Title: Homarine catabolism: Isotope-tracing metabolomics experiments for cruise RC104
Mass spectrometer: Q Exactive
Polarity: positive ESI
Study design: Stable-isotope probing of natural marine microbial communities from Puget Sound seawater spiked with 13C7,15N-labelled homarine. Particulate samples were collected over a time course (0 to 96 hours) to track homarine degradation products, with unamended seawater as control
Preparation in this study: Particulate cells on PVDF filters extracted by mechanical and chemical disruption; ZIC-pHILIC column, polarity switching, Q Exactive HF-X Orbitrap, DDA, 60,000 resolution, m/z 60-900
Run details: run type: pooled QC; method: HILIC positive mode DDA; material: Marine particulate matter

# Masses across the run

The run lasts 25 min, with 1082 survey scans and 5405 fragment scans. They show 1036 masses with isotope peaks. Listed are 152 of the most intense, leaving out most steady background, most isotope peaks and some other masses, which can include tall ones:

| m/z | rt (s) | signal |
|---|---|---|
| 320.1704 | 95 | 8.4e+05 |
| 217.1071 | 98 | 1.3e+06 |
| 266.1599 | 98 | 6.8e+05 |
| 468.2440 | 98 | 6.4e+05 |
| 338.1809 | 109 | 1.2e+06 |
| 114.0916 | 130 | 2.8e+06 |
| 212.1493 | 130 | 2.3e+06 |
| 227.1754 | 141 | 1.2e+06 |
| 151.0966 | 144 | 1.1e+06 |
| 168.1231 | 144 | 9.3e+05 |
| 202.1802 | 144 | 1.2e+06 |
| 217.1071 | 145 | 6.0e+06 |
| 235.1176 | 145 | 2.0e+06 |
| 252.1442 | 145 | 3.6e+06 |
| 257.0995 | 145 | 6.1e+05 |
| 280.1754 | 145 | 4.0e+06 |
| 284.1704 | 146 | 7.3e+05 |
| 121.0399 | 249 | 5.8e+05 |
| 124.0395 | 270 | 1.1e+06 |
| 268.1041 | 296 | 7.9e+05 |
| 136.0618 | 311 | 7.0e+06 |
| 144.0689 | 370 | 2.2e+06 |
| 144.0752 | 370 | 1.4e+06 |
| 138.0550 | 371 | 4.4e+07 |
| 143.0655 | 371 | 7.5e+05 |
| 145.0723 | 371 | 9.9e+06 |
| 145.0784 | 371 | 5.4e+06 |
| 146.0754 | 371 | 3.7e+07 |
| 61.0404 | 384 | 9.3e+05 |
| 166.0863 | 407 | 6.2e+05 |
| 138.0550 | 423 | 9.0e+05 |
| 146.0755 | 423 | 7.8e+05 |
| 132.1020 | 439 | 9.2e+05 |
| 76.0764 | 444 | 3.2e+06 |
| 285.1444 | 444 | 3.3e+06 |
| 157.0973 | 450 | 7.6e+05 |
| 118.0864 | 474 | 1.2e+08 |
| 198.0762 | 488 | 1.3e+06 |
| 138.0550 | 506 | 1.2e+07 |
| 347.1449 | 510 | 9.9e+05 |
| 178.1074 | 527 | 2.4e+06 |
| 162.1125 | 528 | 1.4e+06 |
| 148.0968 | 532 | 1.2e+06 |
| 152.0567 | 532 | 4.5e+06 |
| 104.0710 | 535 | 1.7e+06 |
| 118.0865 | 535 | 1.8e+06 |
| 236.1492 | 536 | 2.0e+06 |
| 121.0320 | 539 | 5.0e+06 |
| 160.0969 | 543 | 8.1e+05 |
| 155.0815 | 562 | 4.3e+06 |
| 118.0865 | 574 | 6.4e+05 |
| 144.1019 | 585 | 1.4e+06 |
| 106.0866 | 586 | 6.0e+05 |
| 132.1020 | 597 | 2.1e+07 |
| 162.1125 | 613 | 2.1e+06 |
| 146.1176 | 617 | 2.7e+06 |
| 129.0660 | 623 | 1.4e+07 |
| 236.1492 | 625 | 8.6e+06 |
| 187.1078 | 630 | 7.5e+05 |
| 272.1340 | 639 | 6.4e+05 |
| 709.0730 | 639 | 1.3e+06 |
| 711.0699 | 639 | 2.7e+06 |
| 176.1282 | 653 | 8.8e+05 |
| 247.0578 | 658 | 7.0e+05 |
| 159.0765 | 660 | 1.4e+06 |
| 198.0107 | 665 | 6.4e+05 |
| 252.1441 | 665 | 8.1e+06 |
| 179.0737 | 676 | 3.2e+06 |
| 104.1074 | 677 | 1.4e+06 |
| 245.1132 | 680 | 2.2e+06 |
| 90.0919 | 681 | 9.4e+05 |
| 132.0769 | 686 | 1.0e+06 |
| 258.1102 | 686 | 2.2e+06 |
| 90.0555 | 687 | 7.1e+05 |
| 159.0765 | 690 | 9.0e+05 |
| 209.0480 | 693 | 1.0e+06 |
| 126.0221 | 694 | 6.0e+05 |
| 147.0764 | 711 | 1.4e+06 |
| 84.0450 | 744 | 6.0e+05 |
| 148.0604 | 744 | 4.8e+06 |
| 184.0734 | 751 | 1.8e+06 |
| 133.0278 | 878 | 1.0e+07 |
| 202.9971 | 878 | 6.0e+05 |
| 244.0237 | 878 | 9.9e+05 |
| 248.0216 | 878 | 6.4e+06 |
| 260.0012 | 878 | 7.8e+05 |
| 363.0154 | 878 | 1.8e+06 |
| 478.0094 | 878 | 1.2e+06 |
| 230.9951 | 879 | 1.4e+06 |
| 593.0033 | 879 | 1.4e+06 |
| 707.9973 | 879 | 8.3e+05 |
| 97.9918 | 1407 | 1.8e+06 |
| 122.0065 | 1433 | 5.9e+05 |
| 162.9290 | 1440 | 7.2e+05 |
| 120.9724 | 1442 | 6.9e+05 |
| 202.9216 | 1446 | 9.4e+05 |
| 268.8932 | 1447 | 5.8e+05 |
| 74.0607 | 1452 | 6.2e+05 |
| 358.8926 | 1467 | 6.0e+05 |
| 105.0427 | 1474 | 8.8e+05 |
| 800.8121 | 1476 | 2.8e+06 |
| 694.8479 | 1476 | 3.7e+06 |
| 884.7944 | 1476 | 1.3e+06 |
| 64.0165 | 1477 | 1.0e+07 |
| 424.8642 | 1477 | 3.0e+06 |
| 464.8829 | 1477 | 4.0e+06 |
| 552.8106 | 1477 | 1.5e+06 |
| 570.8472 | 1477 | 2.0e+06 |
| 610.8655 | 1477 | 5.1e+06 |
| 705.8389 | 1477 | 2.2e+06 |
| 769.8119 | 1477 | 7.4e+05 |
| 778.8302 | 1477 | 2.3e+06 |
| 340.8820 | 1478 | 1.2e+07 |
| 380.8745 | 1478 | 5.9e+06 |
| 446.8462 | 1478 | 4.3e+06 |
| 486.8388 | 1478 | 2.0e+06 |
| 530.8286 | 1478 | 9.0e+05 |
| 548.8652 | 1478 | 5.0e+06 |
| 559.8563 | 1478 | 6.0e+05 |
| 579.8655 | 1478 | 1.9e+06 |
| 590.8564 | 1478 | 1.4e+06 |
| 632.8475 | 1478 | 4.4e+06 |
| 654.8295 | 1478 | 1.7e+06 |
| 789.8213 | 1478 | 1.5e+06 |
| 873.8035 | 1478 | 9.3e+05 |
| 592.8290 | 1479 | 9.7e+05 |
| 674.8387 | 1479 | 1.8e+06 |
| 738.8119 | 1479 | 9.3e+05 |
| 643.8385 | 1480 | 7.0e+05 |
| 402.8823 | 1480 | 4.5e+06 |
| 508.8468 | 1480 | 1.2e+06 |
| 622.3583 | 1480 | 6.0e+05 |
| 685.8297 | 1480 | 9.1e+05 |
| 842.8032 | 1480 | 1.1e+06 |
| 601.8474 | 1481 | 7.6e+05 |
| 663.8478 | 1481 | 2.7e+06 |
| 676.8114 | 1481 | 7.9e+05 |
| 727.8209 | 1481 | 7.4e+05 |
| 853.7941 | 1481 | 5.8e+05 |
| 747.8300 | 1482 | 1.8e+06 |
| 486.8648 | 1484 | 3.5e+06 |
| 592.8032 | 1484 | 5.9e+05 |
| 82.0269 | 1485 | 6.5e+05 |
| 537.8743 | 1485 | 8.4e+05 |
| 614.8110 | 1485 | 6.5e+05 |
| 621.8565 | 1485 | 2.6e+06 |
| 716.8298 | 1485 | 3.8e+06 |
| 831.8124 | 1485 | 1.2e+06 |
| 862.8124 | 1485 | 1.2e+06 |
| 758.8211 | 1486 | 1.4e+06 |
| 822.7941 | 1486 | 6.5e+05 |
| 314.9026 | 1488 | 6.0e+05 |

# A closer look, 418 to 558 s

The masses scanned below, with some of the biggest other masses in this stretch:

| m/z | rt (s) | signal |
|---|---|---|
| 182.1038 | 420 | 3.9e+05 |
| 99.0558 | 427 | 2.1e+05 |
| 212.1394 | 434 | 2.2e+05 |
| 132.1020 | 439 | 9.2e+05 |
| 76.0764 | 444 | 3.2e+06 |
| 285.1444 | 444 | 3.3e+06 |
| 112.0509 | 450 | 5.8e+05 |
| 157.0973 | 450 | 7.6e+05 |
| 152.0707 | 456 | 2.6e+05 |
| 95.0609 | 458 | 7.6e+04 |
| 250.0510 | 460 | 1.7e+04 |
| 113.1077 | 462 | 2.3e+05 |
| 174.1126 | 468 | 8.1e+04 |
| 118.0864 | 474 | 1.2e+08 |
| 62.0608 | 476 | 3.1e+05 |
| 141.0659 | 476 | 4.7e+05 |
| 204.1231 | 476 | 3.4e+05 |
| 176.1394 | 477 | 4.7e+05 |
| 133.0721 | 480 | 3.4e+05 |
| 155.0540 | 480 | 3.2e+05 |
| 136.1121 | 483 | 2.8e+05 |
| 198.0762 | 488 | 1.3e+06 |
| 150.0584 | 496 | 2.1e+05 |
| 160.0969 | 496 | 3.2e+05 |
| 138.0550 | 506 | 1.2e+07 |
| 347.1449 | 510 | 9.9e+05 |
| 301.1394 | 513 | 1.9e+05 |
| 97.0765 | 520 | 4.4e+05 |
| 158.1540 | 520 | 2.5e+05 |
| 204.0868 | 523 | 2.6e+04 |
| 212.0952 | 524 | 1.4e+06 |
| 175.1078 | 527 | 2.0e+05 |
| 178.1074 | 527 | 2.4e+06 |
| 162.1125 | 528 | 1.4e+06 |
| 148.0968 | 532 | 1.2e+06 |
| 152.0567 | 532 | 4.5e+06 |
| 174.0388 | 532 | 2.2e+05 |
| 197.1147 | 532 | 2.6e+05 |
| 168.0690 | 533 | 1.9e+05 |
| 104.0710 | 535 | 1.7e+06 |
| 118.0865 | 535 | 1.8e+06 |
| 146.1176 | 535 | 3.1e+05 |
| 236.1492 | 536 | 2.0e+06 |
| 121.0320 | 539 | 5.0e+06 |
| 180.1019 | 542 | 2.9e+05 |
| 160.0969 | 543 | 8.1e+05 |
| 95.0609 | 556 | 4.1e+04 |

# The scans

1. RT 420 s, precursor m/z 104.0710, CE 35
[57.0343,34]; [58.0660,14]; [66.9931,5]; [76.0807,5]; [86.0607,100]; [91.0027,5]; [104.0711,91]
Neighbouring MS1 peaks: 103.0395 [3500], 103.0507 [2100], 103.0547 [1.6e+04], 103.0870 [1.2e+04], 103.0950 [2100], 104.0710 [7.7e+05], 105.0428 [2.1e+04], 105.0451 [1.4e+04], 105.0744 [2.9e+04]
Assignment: [M+H]+ of C4H9NO2, probably 3-aminoisobutanoic acid, CC(CN)C(=O)O.
Candidates for C4H9NO2 [M+H]+, with the chance of each: 3-aminoisobutanoic acid, CC(CN)C(=O)O: 0.80; other: 0.20
Peak formulas, by exact mass: 57.0343 = C3H5O+ loss of CH5NO; 58.0660 = C3H8N+ loss of CH2O2; 86.0607 = C4H8NO+ loss of H2O; 104.0711 = C4H10NO2+ (precursor)

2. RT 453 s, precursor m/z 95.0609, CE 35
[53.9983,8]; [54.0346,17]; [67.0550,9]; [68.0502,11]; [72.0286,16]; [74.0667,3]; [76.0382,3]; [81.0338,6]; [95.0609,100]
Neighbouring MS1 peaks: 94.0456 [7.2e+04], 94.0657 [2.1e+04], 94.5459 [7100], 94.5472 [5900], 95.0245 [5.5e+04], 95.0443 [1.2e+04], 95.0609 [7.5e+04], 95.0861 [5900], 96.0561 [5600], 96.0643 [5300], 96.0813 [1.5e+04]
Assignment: Mass differences fit HCN to 68.0502. Low-mass fragments fit 68.0502 C4H6N+, 67.0550 C5H7+. Formula: undetermined. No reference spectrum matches. The spectrum may be mixed.

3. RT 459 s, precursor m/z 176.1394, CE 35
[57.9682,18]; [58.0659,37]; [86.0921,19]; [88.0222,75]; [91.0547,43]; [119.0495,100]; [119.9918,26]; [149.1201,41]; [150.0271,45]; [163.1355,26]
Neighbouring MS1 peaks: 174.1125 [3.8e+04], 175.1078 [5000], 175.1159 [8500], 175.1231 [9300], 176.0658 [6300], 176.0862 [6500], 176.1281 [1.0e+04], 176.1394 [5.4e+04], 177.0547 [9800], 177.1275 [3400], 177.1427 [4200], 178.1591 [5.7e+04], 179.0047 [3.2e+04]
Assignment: Ion formula probably C7H18N3O2+. A better scan would help confirm this. Some main peaks are unassigned, so the spectrum may be mixed.

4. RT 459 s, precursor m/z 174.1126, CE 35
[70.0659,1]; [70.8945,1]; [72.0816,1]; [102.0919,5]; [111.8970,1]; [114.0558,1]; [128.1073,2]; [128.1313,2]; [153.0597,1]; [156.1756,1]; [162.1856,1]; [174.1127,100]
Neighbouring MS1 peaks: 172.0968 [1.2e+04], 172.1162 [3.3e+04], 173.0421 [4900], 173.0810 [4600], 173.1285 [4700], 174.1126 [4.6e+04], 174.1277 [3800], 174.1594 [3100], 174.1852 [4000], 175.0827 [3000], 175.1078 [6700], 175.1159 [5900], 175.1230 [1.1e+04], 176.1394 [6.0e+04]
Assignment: The ion is C8H16NO3+.
Candidates for C8H15NO3 [M+H]+, with the chance of each: 2-hydroxy-1-[(3R)-3-methylmorpholin-4-yl]propan-1-one, CC(O)C(=O)N1CCOCC1C: 0.11; 3,4-dihydroxy-3-methyl-5-propan-2-ylpyrrolidin-2-one, CC(C)C1NC(=O)C(C)(O)C1O: 0.05; other: 0.84
Peak formulas, by exact mass: 70.0659 = C4H8N+; 72.0816 = C4H10N+; 102.0919 = C5H12NO+ loss of C3H4O2; 114.0558 = C5H8NO2+ loss of C3H8O; 128.1073 = C7H14NO+ loss of CH2O2; 174.1127 = C8H16NO3+ (precursor)

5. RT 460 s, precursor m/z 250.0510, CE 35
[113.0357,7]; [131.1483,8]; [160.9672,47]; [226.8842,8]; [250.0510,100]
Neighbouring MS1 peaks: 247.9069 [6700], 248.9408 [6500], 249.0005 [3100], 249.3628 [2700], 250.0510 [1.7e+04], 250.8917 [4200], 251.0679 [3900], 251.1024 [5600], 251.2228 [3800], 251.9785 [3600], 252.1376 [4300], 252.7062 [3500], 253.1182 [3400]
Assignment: Reads as inorganic or metal-containing ion.

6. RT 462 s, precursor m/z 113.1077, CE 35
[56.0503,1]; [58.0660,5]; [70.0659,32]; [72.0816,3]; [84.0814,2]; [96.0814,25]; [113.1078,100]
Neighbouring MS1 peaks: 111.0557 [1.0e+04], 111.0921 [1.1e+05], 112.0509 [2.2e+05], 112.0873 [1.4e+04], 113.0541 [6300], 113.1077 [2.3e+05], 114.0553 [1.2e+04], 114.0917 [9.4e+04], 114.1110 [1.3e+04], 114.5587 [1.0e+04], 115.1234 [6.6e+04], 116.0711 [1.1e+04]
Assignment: The ion is C6H13N2+.
Peak formulas, by exact mass: 56.0503 = C3H6N+ loss of C3H7N; 58.0660 = C3H8N+ loss of C3H5N; 70.0659 = C4H8N+ loss of C2H5N; 72.0816 = C4H10N+ loss of C2H3N; 84.0814 = C5H10N+ loss of CH3N; 96.0814 = C6H10N+ loss of NH3; 113.1078 = C6H13N2+ (precursor)

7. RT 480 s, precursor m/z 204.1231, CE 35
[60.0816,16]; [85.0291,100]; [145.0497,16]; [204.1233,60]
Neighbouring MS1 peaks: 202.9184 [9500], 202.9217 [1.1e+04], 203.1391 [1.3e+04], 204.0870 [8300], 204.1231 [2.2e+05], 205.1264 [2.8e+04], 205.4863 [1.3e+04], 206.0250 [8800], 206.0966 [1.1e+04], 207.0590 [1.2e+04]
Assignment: The ion is C9H18NO4+. Likely class: Carboxylic acids and derivatives.
Peak formulas, by exact mass: 60.0816 = C3H10N+; 85.0291 = C4H5O2+; 145.0497 = C6H9O4+ loss of C3H9N; 204.1233 = C9H18NO4+ (precursor)

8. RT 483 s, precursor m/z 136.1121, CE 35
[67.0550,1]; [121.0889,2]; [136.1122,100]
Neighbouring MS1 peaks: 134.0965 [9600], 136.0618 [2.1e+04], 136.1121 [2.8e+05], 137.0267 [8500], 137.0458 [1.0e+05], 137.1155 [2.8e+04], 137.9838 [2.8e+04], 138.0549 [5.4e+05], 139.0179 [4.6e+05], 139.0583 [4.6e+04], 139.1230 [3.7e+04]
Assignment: The ion is C9H14N+.
Peak formulas, by exact mass: 67.0550 = C5H7+ loss of C4H7N; 121.0889 = C8H11N+•; 136.1122 = C9H14N+ (precursor)

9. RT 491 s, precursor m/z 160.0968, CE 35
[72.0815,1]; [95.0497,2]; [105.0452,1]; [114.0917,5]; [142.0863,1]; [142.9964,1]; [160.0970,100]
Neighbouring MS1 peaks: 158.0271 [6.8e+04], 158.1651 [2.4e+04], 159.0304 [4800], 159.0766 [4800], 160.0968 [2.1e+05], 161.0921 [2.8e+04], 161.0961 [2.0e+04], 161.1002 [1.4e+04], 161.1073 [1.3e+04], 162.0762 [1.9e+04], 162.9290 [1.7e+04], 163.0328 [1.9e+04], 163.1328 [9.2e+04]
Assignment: Likely formula C7H13NO3 ([M+H]+, ion C7H14NO3+). Likely class: Carboxylic acids and derivatives.
Peak formulas, by exact mass: 72.0815 = C4H10N+ loss of C3H4O3; 95.0497 = C6H7O+; 114.0917 = C6H12NO+ loss of CH2O2; 142.0863 = C7H12NO2+ loss of H2O; 160.0970 = C7H14NO3+ (precursor)

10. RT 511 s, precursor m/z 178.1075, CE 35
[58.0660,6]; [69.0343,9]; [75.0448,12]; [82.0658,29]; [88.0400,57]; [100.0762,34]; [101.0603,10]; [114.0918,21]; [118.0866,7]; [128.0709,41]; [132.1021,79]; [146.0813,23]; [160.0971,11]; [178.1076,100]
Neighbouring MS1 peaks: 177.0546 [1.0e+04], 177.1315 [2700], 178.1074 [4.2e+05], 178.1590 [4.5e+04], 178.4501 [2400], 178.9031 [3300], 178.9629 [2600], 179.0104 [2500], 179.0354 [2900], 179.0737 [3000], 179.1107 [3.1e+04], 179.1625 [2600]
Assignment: Likely formula C7H15NO4 ([M+H]+, ion C7H16NO4+). Likely class: Carboxylic acids and derivatives.
Peak formulas, by exact mass: 58.0660 = C3H8N+; 69.0343 = C4H5O+; 75.0448 = C3H7O2+; 82.0658 = C5H8N+; 88.0400 = C3H6NO2+ loss of C4H10O2; 100.0762 = C5H10NO+ loss of C2H6O3; 101.0603 = C5H9O2+ loss of C2H7NO2; 114.0918 = C6H12NO+ loss of CH2O2 + H2O; 118.0866 = C5H12NO2+ loss of C2H4O2; 128.0709 = C6H10NO2+; 132.1021 = C6H14NO2+ loss of CH2O2; 146.0813 = C6H12NO3+ loss of CH4O; 160.0971 = C7H14NO3+ loss of H2O; 178.1076 = C7H16NO4+ (precursor)

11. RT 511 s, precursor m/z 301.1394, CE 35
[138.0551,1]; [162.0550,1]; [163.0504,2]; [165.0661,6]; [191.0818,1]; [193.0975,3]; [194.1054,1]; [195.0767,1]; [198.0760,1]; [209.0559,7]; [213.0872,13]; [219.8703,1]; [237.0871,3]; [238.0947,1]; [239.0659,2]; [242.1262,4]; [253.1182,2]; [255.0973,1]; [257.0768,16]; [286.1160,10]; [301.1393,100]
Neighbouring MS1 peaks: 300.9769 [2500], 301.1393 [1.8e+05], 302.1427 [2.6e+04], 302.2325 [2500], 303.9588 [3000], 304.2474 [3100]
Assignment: Likely formula C13H20N2O6 ([M+H]+, ion C13H21N2O6+). Likely class: Carboxylic acids and derivatives.
Peak formulas, by exact mass: 138.0551 = C7H8NO2+; 162.0550 = C9H8NO2+; 163.0504 = C8H7N2O2+; 165.0661 = C8H9N2O2+; 191.0818 = C10H11N2O2+; 193.0975 = C10H13N2O2+; 195.0767 = C9H11N2O3+; 198.0760 = C9H12NO4+; 213.0872 = C9H13N2O4+ loss of C4H8O2; 237.0871 = C11H13N2O4+; 242.1262 = C11H18N2O4+•; 257.0768 = C10H13N2O6+ loss of C3H8; 286.1160 = C12H18N2O6+•; 301.1393 = C13H21N2O6+ (precursor)

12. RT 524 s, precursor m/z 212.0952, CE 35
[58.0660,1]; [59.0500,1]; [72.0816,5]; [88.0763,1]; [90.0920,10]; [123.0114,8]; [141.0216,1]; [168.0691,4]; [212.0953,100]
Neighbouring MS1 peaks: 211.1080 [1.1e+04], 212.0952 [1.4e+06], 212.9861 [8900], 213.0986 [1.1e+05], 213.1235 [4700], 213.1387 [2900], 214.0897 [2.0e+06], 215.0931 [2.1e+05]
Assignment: The ion is C7H18NO4S+. Likely class: Organic sulfonic acids and derivatives.
Peak formulas, by exact mass: 58.0660 = C3H8N+; 59.0500 = C3H7O+; 72.0816 = C4H10N+; 88.0763 = C4H10NO+; 90.0920 = C4H12NO+; 123.0114 = C3H7O3S+ loss of C4H11NO; 141.0216 = C3H9O4S+ loss of C4H9N; 168.0691 = C5H14NO3S+ loss of C2H4O; 212.0953 = C7H18NO4S+ (precursor)

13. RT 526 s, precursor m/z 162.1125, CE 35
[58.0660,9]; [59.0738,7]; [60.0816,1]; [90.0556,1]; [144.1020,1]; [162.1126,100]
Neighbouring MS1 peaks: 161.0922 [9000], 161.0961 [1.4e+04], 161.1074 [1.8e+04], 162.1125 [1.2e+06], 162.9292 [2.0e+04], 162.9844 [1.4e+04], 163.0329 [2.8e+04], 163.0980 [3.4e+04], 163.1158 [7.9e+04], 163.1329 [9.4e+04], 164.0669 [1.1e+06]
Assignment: The ion is C7H16NO3+.
Peak formulas, by exact mass: 58.0660 = C3H8N+; 60.0816 = C3H10N+; 90.0556 = C3H8NO2+ loss of C4H8O; 144.1020 = C7H14NO2+ loss of H2O; 162.1126 = C7H16NO3+ (precursor)

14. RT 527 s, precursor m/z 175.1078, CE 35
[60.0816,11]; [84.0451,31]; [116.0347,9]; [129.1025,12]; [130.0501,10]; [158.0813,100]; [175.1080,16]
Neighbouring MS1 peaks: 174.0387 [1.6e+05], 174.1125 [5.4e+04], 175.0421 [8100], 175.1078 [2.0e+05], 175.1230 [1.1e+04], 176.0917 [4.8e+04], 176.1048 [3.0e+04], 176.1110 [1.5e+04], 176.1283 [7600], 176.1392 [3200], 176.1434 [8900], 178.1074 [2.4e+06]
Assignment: Likely formula C7H14N2O3 ([M+H]+, ion C7H15N2O3+). Likely class: Carboxylic acids and derivatives.
Candidates for C7H14N2O3 [M+H]+, with the chance of each: 4-amino-4-oxo-2-(propylamino)butanoic acid, CCCNC(CC(N)=O)C(=O)O: 0.07; Theanine, CCNC(=O)CCC(N)C(=O)O: 0.07; other: 0.86
Peak formulas, by exact mass: 60.0816 = C3H10N+; 84.0451 = C4H6NO+ loss of C3H9NO2; 116.0347 = C4H6NO3+ loss of C3H9N; 129.1025 = C6H13N2O+ loss of CH2O2; 130.0501 = C5H8NO3+ loss of C2H7N; 158.0813 = C7H12NO3+ loss of NH3; 175.1080 = C7H15N2O3+ (precursor)

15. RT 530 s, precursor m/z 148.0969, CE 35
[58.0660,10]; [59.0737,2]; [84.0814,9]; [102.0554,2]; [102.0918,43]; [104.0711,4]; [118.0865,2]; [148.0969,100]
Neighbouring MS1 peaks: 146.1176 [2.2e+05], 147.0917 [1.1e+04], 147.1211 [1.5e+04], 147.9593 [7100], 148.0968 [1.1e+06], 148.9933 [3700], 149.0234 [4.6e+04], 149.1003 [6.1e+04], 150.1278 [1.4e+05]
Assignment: The ion is C6H14NO3+. Likely class: Carboxylic acids and derivatives.
Peak formulas, by exact mass: 58.0660 = C3H8N+ loss of C3H6O3; 84.0814 = C5H10N+ loss of CH2O2 + H2O; 102.0554 = C4H8NO2+ loss of C2H6O; 102.0918 = C5H12NO+ loss of CH2O2; 104.0711 = C4H10NO2+ loss of C2H4O; 118.0865 = C5H12NO2+ loss of CH2O; 148.0969 = C6H14NO3+ (precursor)

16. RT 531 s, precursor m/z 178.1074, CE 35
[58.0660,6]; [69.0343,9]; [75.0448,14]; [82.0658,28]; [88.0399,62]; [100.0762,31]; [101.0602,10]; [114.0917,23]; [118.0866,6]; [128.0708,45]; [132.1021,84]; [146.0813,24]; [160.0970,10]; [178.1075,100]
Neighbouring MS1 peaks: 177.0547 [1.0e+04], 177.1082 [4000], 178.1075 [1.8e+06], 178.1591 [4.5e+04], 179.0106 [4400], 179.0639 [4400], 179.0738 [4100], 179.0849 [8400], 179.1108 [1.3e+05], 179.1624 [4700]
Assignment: Likely formula C7H15NO4 ([M+H]+, ion C7H16NO4+).
Peak formulas, by exact mass: 58.0660 = C3H8N+; 69.0343 = C4H5O+; 75.0448 = C3H7O2+; 82.0658 = C5H8N+; 88.0399 = C3H6NO2+ loss of C4H10O2; 100.0762 = C5H10NO+ loss of C2H6O3; 101.0602 = C5H9O2+ loss of C2H7NO2; 114.0917 = C6H12NO+ loss of CH2O2 + H2O; 118.0866 = C5H12NO2+ loss of C2H4O2; 128.0708 = C6H10NO2+; 132.1021 = C6H14NO2+ loss of CH2O2; 146.0813 = C6H12NO3+ loss of CH4O; 160.0970 = C7H14NO3+ loss of H2O; 178.1075 = C7H16NO4+ (precursor)

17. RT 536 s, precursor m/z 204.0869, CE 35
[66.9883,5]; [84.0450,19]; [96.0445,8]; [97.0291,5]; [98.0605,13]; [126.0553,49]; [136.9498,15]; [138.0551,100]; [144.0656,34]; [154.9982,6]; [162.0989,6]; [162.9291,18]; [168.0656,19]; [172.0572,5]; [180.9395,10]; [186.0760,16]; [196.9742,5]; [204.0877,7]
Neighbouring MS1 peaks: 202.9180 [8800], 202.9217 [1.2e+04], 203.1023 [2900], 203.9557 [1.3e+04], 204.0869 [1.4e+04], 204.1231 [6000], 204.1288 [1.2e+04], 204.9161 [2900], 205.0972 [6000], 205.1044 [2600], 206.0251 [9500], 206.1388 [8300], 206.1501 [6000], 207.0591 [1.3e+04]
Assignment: Putatively N-acetylglucosamine (C8H15NO6, [M+H-H2O]+): CC(O)=NC1C(O)OC(CO)C(O)C1O The isomer N-Acetyl-D-Mannosamine (CC(=O)NC(C=O)C(O)C(O)C(O)CO) fits about as well. (Organic oxygen compounds > Organooxygen compounds).
Peak formulas, by exact mass: 84.0450 = C4H6NO+; 96.0445 = C5H6NO+; 97.0291 = C5H5O2+; 98.0605 = C5H8NO+; 126.0553 = C6H8NO2+ loss of C2H6O3; 138.0551 = C7H8NO2+; 144.0656 = C6H10NO3+ loss of C2H4O2; 168.0656 = C8H10NO3+ loss of 2 H2O; 186.0760 = C8H12NO4+ loss of H2O; 204.0877 = C8H14NO5+ (precursor)

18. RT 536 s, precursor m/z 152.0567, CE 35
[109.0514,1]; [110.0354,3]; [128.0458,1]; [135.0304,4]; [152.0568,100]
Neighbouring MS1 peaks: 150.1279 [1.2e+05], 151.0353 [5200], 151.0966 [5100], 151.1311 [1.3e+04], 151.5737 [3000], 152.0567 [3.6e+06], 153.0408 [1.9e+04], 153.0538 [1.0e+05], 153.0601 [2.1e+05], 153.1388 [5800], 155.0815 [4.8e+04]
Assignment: The ion is C5H6N5O+. Likely class: Imidazopyrimidines.
Peak formulas, by exact mass: 109.0514 = C4H5N4+ loss of HNCO; 110.0354 = C4H4N3O+ loss of CH2N2; 135.0304 = C5H3N4O+ loss of NH3; 152.0568 = C5H6N5O+ (precursor)

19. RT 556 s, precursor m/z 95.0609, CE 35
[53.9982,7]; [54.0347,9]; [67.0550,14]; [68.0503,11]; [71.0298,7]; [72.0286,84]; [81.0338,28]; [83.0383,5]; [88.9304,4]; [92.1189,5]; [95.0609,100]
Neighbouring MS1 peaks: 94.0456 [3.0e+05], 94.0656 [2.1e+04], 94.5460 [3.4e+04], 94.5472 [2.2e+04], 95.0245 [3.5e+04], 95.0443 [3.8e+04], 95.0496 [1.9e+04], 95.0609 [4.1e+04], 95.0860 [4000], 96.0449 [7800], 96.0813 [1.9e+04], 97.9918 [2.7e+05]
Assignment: Low-mass fragments fit 68.0503 C4H6N+, 67.0550 C5H7+. Formula: undetermined. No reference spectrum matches. The spectrum may be mixed.

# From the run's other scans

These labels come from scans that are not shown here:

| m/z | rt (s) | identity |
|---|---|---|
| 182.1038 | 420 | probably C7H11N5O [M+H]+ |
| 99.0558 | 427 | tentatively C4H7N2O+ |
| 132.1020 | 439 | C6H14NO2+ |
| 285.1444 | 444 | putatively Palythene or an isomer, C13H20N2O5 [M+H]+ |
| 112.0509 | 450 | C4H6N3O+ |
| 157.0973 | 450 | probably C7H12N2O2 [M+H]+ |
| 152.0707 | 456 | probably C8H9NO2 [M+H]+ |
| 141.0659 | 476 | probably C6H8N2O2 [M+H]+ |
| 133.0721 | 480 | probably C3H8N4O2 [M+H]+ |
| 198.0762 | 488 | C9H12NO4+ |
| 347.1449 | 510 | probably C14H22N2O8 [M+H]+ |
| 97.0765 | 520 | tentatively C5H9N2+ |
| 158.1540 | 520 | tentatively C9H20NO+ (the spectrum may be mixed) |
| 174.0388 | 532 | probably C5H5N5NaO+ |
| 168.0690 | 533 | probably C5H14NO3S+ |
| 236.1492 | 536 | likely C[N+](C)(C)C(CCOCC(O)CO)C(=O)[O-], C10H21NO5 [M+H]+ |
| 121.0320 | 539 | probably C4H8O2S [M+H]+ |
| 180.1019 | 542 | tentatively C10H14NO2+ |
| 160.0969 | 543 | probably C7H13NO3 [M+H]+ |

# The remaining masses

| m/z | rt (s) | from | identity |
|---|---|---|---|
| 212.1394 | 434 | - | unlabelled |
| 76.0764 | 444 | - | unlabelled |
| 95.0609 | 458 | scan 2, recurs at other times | unlabelled (perhaps background, or a peak's tail) |
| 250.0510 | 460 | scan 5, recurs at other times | probably an inorganic or metal-containing ion (perhaps background, or a peak's tail) |
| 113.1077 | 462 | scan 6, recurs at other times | C6H13N2+ (perhaps background, or a peak's tail) |
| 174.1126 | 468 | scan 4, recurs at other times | C8H16NO3+ (perhaps background, or a peak's tail) |
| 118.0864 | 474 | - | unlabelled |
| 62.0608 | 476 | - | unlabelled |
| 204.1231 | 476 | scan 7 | C9H18NO4+ |
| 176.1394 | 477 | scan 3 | tentatively C7H18N3O2+ (the spectrum may be mixed) |
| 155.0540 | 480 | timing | probably [M+Na]+ of the molecule that gives 133.0721 (C3H8N4O2) |
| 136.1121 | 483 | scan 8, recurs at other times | C9H14N+ (perhaps background, or a peak's tail) |
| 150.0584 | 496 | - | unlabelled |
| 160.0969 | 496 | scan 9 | probably C7H13NO3 [M+H]+ |
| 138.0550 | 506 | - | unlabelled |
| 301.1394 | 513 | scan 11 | probably C13H20N2O6 [M+H]+ |
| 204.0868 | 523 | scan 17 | putatively N-acetylglucosamine or an isomer, C8H15NO6 [M+H-H2O]+ |
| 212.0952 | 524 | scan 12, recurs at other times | C7H18NO4S+ (perhaps background, or a peak's tail) |
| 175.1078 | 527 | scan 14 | probably C7H14N2O3 [M+H]+ |
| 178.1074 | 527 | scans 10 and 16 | probably C7H15NO4 [M+H]+ |
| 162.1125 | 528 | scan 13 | C7H16NO3+ |
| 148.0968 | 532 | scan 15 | C6H14NO3+ |
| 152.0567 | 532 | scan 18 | C5H6N5O+ |
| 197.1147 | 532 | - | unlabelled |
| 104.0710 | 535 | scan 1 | likely 3-aminoisobutanoic acid, C4H9NO2 [M+H]+ |
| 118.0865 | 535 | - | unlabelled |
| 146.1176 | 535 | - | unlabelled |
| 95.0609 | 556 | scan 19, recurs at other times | unlabelled (perhaps background, or a peak's tail) |

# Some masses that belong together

- At 480 s, 2 masses probably come from one molecule, C3H8N4O2: 133.0721 [M+H]+ and 155.0540 [M+Na]+.